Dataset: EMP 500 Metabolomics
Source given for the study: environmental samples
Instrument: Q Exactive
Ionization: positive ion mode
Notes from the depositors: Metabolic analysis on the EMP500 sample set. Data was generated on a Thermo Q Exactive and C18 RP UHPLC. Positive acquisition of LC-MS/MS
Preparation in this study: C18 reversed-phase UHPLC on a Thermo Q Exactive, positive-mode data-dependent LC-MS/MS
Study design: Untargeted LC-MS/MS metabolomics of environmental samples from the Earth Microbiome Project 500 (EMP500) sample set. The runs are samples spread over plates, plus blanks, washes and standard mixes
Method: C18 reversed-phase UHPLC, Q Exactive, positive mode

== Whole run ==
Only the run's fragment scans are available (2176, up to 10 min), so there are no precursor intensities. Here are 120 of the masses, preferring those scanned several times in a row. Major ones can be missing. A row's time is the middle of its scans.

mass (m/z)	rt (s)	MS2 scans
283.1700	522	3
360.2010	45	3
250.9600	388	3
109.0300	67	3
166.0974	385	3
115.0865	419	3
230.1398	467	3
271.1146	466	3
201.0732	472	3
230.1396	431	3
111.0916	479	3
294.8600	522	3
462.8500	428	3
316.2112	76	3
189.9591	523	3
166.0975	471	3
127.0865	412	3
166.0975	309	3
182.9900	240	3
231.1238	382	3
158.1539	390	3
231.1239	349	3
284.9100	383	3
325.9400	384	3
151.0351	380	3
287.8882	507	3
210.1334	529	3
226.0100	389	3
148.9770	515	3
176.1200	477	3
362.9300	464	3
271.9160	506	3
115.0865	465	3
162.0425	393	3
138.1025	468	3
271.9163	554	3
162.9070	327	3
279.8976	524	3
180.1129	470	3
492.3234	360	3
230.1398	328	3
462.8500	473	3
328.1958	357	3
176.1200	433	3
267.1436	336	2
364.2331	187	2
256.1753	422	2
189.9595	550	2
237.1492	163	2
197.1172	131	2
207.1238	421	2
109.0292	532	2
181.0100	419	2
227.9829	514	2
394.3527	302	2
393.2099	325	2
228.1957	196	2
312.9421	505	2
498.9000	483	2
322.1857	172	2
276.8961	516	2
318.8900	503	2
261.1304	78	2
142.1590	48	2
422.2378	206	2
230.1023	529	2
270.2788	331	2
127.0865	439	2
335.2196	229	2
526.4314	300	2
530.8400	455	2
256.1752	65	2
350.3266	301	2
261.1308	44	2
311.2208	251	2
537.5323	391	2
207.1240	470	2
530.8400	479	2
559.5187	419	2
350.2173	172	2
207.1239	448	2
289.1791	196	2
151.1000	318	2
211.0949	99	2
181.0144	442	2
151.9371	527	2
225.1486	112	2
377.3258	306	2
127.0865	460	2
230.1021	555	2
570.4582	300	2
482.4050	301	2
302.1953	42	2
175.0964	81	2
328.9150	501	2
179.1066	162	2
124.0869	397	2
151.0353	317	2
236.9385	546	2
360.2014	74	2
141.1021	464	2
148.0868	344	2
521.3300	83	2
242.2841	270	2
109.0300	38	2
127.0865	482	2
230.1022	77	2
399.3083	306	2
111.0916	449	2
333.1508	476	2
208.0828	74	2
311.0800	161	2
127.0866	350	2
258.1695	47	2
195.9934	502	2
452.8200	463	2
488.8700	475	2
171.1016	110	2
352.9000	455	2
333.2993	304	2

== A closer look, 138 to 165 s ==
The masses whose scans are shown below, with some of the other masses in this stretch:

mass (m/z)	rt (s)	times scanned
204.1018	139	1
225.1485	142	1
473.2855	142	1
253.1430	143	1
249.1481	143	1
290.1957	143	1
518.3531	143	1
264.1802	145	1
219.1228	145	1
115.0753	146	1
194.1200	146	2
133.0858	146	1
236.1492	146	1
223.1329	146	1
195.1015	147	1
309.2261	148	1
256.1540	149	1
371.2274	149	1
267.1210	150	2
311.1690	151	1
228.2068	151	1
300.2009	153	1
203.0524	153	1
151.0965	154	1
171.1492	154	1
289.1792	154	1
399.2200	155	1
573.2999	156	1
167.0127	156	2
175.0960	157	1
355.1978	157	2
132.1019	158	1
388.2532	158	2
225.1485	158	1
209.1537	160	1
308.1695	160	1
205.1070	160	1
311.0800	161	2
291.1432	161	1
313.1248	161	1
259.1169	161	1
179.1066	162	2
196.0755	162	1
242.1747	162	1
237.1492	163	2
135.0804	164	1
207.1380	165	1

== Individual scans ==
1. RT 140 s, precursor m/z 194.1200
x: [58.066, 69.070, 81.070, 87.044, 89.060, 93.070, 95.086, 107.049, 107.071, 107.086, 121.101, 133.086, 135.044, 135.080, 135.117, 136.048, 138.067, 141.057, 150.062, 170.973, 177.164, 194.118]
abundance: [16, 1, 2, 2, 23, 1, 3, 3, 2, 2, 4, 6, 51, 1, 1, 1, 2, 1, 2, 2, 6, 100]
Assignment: Likely formula C11H15NO2 ([M+H]+, ion C11H16NO2+). (p = 0.81).
Ranked candidates for C11H15NO2 [M+H]+: Butyl 4-aminobenzoate, CCCCOC(=O)c1ccc(N)cc1: 20%; pentyl pyridine-4-carboxylate, CCCCCOC(=O)c1ccncc1: 4%; not listed: 76%
Peaks: 58.066: C3H8N+ (C8H8O2 lost); 87.044: C4H7O2+ (C7H9N lost); 95.086: C7H11+ (C4H5NO2 lost); 107.049: C7H7O+ (C4H9NO lost); 107.086: C8H11+ (C3H5NO2 lost); 121.101: C9H13+ (C2H3NO2 lost); 135.044: C8H7O2+ (C3H9N lost); 194.118: C11H16NO2+ (precursor)

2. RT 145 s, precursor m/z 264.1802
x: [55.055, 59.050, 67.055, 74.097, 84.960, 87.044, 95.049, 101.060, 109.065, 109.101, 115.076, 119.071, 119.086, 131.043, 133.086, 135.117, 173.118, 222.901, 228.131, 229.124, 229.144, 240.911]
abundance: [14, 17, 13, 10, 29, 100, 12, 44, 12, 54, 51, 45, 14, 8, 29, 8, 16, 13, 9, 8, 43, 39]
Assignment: Likely formula C12H22O5 ([M+NH4]+, ion C12H26NO5+). (p = 0.91).
Peaks: 55.055: C4H7+; 59.050: C3H7O+; 67.055: C5H7+; 87.044: C4H7O2+ (C8H19NO3 lost); 95.049: C6H7O+; 101.060: C5H9O2+ (C7H17NO3 lost); 109.065: C7H9O+; 109.101: C8H13+; 115.076: C6H11O2+ (C6H15NO3 lost); 119.071: C5H11O3+ (C7H15NO2 lost); 119.086: C9H11+; 133.086: C6H13O3+ (C6H13NO2 lost); 135.117: C10H15+; 173.118: C9H17O3+ (C3H9NO2 lost); 229.144: C12H21O4+ (H2O + NH3 lost)

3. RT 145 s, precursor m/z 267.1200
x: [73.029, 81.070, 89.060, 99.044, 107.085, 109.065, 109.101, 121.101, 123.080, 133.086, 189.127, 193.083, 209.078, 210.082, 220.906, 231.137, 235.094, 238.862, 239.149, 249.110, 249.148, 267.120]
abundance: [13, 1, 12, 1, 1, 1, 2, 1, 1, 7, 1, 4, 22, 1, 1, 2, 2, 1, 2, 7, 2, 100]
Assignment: Best ion formula, uncertain: C12H20NaO5+. This scan alone may not settle the call. (p = 0.84).
Peaks: 73.029: C3H5O2+ (C9H15NaO3 lost); 89.060: C4H9O2+ (C8H11NaO3 lost); 99.044: C5H7O2+ (C7H13NaO3 lost); 109.065: C7H9O+ (C5H11NaO4 lost); 109.101: C8H13+ (C4H7NaO5 lost); 133.086: C6H13O3+ (C6H7NaO2 lost); 193.083: C9H14NaO3+ (C3H6O2 lost); 209.078: C9H14NaO4+ (C3H6O lost); 235.094: C11H16NaO4+ (CH4O lost); 249.110: C12H18NaO4+ (H2O lost); 267.120: C12H20NaO5+ (precursor)

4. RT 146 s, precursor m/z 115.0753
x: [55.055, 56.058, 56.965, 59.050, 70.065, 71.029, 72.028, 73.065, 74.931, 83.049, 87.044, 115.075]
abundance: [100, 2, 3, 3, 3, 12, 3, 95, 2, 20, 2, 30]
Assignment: Composition C6H11O2+; not identified further. (p = 1.00).
Peaks: 55.055: C4H7+ (C2H4O2 lost); 73.065: C4H9O+ (C2H2O lost); 83.049: C5H7O+ (CH4O lost); 115.075: C6H11O2+ (precursor)

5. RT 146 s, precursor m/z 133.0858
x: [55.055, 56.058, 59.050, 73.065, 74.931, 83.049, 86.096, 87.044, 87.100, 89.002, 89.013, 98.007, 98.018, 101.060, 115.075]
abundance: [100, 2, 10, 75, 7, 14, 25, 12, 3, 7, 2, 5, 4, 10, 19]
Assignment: Level 4: C6H13O3+.
Peaks: 55.055: C4H7+ (C2H6O3 lost); 59.050: C3H7O+ (C3H6O2 lost); 73.065: C4H9O+ (C2H4O2 lost); 83.049: C5H7O+; 87.044: C4H7O2+ (C2H6O lost); 101.060: C5H9O2+ (CH4O lost); 115.075: C6H11O2+ (H2O lost)

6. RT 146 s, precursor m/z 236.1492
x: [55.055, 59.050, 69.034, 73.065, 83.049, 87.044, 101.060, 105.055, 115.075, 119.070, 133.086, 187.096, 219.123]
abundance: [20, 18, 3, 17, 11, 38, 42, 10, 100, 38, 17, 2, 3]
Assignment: Composition C10H22NO5+; not identified further. (p = 1.00).
Peaks: 55.055: C4H7+ (C6H15NO5 lost); 59.050: C3H7O+ (C7H15NO4 lost); 73.065: C4H9O+ (C6H13NO4 lost); 83.049: C5H7O+; 87.044: C4H7O2+ (C6H15NO3 lost); 101.060: C5H9O2+ (C5H13NO3 lost); 105.055: C4H9O3+ (C6H13NO2 lost); 115.075: C6H11O2+ (C4H11NO3 lost); 119.070: C5H11O3+ (C5H11NO2 lost); 133.086: C6H13O3+ (C4H9NO2 lost)

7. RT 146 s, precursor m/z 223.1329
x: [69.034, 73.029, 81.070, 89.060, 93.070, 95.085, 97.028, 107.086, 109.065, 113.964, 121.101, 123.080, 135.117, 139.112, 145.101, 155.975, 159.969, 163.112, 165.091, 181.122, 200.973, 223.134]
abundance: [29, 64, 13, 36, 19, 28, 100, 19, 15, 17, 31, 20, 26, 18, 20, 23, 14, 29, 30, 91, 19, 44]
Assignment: Likely formula C13H18O3 ([M+H]+, ion C13H19O3+). (p = 0.73).
Peaks: 69.034: C4H5O+ (C9H14O2 lost); 73.029: C3H5O2+ (C10H14O lost); 81.070: C6H9+ (C7H10O3 lost); 93.070: C7H9+ (C6H10O3 lost); 95.085: C7H11+ (C6H8O3 lost); 97.028: C5H5O2+ (C8H14O lost); 107.086: C8H11+ (C5H8O3 lost); 109.065: C7H9O+ (C6H10O2 lost); 121.101: C9H13+ (C4H6O3 lost); 123.080: C8H11O+ (C5H8O2 lost); 135.117: C10H15+ (C3H4O3 lost); 139.112: C9H15O+ (C4H4O2 lost); 145.101: C11H13+ (C2H6O3 lost); 163.112: C11H15O+ (C2H4O2 lost); 165.091: C10H13O2+ (C3H6O lost); 181.122: C11H17O2+ (C2H2O lost); 223.134: C13H19O3+ (precursor)

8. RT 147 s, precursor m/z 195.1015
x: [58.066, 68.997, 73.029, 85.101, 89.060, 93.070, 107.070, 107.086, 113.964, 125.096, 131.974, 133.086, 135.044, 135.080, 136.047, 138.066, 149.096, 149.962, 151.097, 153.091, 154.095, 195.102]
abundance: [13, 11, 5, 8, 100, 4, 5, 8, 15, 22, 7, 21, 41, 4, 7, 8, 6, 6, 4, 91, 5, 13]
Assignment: Composition C11H15O3+; not identified further. (p = 1.00).
Peaks: 68.997: C3HO2+ (C8H14O lost); 73.029: C3H5O2+ (C8H10O lost); 107.070: C4H11O3+ (C7H4 lost); 107.086: C8H11+ (C3H4O3 lost); 125.096: C8H13O+ (C3H2O2 lost); 135.044: C8H7O2+ (C3H8O lost); 135.080: C9H11O+ (C2H4O2 lost); 149.096: C10H13O+ (CH2O2 lost); 153.091: C9H13O2+ (C2H2O lost); 195.102: C11H15O3+ (precursor)

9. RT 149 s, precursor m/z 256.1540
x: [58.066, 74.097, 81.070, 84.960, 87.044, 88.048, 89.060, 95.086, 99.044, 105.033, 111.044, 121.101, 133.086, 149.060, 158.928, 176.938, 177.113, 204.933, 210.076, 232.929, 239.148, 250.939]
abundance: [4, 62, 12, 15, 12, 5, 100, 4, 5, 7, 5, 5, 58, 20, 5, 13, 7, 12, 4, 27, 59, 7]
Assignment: Composition C13H22NO4+; not identified further. This scan alone may not settle the call. (p = 0.97).
Peaks: 81.070: C6H9+ (C7H13NO4 lost); 87.044: C4H7O2+ (C9H15NO2 lost); 89.060: C4H9O2+ (C9H13NO2 lost); 95.086: C7H11+ (C6H11NO4 lost); 99.044: C5H7O2+ (C8H15NO2 lost); 105.033: C7H5O+; 111.044: C6H7O2+ (C7H15NO2 lost); 121.101: C9H13+ (C4H9NO4 lost); 133.086: C6H13O3+ (C7H9NO lost); 177.113: C8H17O4+ (C5H5N lost)

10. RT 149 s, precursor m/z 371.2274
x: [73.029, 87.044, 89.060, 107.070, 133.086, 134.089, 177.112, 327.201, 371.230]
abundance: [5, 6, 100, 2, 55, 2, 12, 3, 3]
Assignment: Composition C16H35O9+; not identified further. (p = 0.99). Likely class: Organooxygen compounds.
Peaks: 73.029: C3H5O2+; 87.044: C4H7O2+; 89.060: C4H9O2+; 133.086: C6H13O3+; 177.112: C8H17O4+ (C8H18O5 lost); 371.230: C16H35O9+ (precursor)

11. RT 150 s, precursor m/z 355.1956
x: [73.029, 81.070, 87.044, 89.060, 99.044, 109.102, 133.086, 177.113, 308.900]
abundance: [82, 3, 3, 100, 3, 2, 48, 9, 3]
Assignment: Likely formula C15H30O9 ([M+H]+, ion C15H31O9+). (p = 0.98). Likely class: Carboxylic acids and derivatives.
Ranked candidates for C15H30O9 [M+H]+: O=COCCOCCOCCOCCOCCOCCOCCO (in silico): 22%; not listed: 78%
Peaks: 73.029: C3H5O2+; 89.060: C4H9O2+; 133.086: C6H13O3+; 177.113: C8H17O4+ (C7H14O5 lost)

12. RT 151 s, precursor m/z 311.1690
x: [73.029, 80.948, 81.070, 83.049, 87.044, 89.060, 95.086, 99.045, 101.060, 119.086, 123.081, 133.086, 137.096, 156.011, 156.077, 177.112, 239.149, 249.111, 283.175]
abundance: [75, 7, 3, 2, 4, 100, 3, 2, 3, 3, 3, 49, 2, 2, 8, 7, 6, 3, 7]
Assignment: Likely formula C13H26O8 ([M+H]+, ion C13H27O8+). (p = 0.97). Likely class: Carboxylic acids and derivatives.
Ranked candidates for C13H26O8 [M+H]+: O=COCCOCCOCCOCCOCCOCCO: 57%; O=C(O)CCOCCOCCOCCOCCOCCO: 3%; not listed: 40%
Peaks: 73.029: C3H5O2+; 89.060: C4H9O2+; 133.086: C6H13O3+ (C7H14O5 lost); 177.112: C8H17O4+ (C5H10O4 lost); 239.149: C10H23O6+ (C3H4O2 lost); 283.175: C12H27O7+ (CO lost)

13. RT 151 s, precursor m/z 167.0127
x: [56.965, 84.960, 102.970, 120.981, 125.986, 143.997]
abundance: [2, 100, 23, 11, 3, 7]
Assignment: Probably not a sample metabolite as such: calcium adduct ion, CaC5H7N2O2+. (p = 0.89)

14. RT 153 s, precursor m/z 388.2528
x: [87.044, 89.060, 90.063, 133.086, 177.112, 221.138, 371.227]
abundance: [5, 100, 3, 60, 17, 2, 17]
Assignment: [M+NH4]+ of C16H34O9: Octaethylene glycol, OCCOCCOCCOCCOCCOCCOCCOCCO. (p = 0.90). Likely class: Organooxygen compounds.
Ranked candidates for C16H34O9 [M+NH4]+: Octaethylene glycol, OCCOCCOCCOCCOCCOCCOCCOCCO: 90%; not listed: 10%
Peaks: 87.044: C4H7O2+; 89.060: C4H9O2+; 133.086: C6H13O3+; 177.112: C8H17O4+; 371.227: C16H35O9+ (NH3 lost)

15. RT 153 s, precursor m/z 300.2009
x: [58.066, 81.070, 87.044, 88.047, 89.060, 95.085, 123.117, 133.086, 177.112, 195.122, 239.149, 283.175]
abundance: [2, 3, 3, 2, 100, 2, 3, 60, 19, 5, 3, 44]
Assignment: [M+NH4]+ of C12H26O7: Hexaethylene glycol, OCCOCCOCCOCCOCCOCCO. (p = 0.93). Likely class: Organooxygen compounds.
Ranked candidates for C12H26O7 [M+NH4]+: Hexaethylene glycol, OCCOCCOCCOCCOCCOCCO: 93%; not listed: 7%
Peaks: 89.060: C4H9O2+; 133.086: C6H13O3+; 283.175: C12H27O7+ (NH3 lost)

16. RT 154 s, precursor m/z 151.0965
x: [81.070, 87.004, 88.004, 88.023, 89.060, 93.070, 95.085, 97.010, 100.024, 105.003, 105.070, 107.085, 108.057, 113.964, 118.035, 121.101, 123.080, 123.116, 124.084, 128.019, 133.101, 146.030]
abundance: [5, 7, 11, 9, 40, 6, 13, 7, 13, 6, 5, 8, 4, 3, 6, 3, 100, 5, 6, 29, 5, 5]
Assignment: Composition C6H15O4+; not identified further. This scan alone may not settle the call. Some main peaks are unassigned, so the spectrum may be mixed.

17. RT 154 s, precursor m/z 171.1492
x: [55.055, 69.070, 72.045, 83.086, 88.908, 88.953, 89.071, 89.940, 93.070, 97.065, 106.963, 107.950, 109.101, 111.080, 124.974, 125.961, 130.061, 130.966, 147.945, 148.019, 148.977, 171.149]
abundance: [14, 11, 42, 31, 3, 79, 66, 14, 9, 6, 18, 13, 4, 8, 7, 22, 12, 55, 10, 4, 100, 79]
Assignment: Composition C9H19N2O+; not identified further. This scan alone may not settle the call. Some main peaks are unassigned, so the spectrum may be mixed.

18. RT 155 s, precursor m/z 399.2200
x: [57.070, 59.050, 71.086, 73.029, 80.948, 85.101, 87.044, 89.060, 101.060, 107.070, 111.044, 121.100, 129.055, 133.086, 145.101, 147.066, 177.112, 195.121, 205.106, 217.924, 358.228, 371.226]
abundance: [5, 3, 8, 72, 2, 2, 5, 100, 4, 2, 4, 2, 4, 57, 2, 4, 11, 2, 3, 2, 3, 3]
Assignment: Likely formula C17H34O10 ([M+H]+, ion C17H35O10+). (p = 0.92).
Ranked candidates for C17H34O10 [M+H]+: O=COCCOCCOCCOCCOCCOCCOCCOCCO (in silico): 17%; O=C(O)CCOCCOCCOCCOCCOCCOCCOCCO: 15%; not listed: 68%
Peaks: 57.070: C4H9+; 71.086: C5H11+; 73.029: C3H5O2+; 87.044: C4H7O2+; 89.060: C4H9O2+; 133.086: C6H13O3+; 177.112: C8H17O4+

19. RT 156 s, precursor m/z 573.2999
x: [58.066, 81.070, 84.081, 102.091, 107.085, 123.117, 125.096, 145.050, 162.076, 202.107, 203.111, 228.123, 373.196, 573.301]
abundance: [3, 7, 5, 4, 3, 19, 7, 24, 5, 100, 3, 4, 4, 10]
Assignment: By mass alone: 145.050 C6H9O4+, 125.096 C8H13O+, 123.117 C9H15+, 81.070 C6H9+.

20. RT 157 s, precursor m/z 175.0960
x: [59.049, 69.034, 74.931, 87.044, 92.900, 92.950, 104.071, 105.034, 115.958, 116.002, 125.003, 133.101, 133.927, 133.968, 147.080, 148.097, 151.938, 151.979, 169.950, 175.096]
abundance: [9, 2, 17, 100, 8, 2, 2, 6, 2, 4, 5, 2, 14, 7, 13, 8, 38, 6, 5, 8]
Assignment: Likely formula C8H14O4 ([M+H]+, ion C8H15O4+). (p = 0.73).
Ranked candidates for C8H14O4 [M+H]+: Fructone, CCOC(=O)CC1(C)OCCO1: 35%; propyl 1,4-dioxane-2-carboxylate, CCCOC(=O)C1COCCO1: 13%; propan-2-yl 1,4-dioxane-2-carboxylate, CC(C)OC(=O)C1COCCO1: 4%; not listed: 48%
Peaks: 59.049: C3H7O+ (C5H8O3 lost); 87.044: C4H7O2+ (C4H8O2 lost); 105.034: C7H5O+; 175.096: C8H15O4+ (precursor)

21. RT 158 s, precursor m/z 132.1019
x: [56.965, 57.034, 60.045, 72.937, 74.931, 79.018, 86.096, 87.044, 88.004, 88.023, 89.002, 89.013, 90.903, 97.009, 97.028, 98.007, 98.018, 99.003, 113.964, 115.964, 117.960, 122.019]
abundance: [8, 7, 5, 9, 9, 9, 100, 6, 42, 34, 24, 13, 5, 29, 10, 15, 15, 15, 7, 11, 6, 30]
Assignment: [M+H]+ of C6H13NO2; a weak lead is Leucine, CC(C)CC(N)C(=O)O or something close to it. Some main peaks are unassigned, so the spectrum may be mixed.

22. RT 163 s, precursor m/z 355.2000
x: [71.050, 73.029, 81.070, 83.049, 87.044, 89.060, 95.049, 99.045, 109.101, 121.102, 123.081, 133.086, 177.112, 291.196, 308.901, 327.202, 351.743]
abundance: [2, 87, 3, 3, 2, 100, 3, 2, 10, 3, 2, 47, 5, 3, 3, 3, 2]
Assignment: By mass alone: 133.086 C6H13O3+, 109.101 C8H13+, 89.060 C4H9O2+, 73.029 C3H5O2+. Often a marker: 133.086 (polyethylene glycol unit), 89.060 (polyethylene glycol unit); isomers are possible.

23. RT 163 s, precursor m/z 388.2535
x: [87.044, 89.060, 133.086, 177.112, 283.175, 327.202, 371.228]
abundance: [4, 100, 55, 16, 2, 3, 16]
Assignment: [M+NH4]+ of C16H34O9: Octaethylene glycol, OCCOCCOCCOCCOCCOCCOCCOCCO. (p = 0.91). Likely class: Organooxygen compounds.
Ranked candidates for C16H34O9 [M+NH4]+: Octaethylene glycol, OCCOCCOCCOCCOCCOCCOCCOCCO: 91%; not listed: 9%
Peaks: 89.060: C4H9O2+; 133.086: C6H13O3+; 177.112: C8H17O4+; 371.228: C16H35O9+ (NH3 lost)

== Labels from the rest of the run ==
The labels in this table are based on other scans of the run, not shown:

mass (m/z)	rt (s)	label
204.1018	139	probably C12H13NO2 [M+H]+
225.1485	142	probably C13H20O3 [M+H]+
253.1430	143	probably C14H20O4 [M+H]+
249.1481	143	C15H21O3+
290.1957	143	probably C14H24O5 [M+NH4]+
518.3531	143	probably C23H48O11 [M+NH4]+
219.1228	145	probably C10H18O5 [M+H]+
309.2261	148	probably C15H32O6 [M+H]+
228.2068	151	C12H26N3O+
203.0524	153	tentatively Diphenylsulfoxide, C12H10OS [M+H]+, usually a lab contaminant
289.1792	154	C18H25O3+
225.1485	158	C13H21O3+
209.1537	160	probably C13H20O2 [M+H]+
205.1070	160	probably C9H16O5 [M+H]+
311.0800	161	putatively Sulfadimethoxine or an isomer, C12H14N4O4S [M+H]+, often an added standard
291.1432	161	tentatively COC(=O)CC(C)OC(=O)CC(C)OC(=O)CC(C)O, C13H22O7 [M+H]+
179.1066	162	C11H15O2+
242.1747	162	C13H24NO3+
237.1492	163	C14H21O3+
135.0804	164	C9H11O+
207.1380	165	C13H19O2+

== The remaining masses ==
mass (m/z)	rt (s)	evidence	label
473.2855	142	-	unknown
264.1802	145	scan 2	probably C12H22O5 [M+NH4]+
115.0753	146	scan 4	C6H11O2+
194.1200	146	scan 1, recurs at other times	probably C11H15NO2 [M+H]+ (perhaps background, or a peak's tail)
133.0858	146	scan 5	C6H13O3+
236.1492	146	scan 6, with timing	probably [M+NH4]+ of the molecule that gives 219.1228 (C10H18O5)
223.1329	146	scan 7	probably C13H18O3 [M+H]+
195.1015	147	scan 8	C11H15O3+
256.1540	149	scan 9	probably C13H22NO4+
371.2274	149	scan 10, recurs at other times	C16H35O9+ (perhaps background, or a peak's tail)
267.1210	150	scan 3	tentatively C12H20NaO5+
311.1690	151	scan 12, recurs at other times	probably C13H26O8 [M+H]+ (perhaps background, or a peak's tail)
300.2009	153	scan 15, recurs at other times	Hexaethylene glycol, C12H26O7 [M+NH4]+, usually a lab contaminant (perhaps background, or a peak's tail)
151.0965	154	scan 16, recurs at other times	probably C6H15O4+ (the spectrum may be mixed) (perhaps background, or a peak's tail)
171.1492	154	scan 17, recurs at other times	probably C9H19N2O+ (the spectrum may be mixed) (perhaps background, or a peak's tail)
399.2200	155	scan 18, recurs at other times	probably C17H34O10 [M+H]+ (perhaps background, or a peak's tail)
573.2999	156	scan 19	unknown
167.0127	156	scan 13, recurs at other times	probably a calcium adduct ion (perhaps background, or a peak's tail)
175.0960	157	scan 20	probably C8H14O4 [M+H]+
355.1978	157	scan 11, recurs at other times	probably C15H30O9 [M+H]+ (perhaps background, or a peak's tail)
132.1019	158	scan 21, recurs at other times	tentatively Leucine or an isomer, C6H13NO2 [M+H]+ (the spectrum may be mixed) (perhaps background, or a peak's tail)
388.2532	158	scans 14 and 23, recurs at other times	Octaethylene glycol, C16H34O9 [M+NH4]+, usually a lab contaminant (perhaps background, or a peak's tail)
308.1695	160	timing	probably [M+NH4]+ of the molecule that gives 291.1432 (tentatively COC(=O)CC(C)OC(=O)CC(C)OC(=O)CC(C)O)
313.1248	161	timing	probably [M+Na]+ of the molecule that gives 291.1432 (tentatively COC(=O)CC(C)OC(=O)CC(C)OC(=O)CC(C)O)
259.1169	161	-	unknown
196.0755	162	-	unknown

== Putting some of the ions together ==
- At 145 s, 2 masses probably come from one molecule, C10H18O5: 219.1228 [M+H]+ and 236.1492 [M+NH4]+.
- At 161 s, 3 masses probably come from one molecule, tentatively COC(=O)CC(C)OC(=O)CC(C)OC(=O)CC(C)O (C13H22O7): 291.1432 [M+H]+, 313.1248 [M+Na]+ and 308.1695 [M+NH4]+.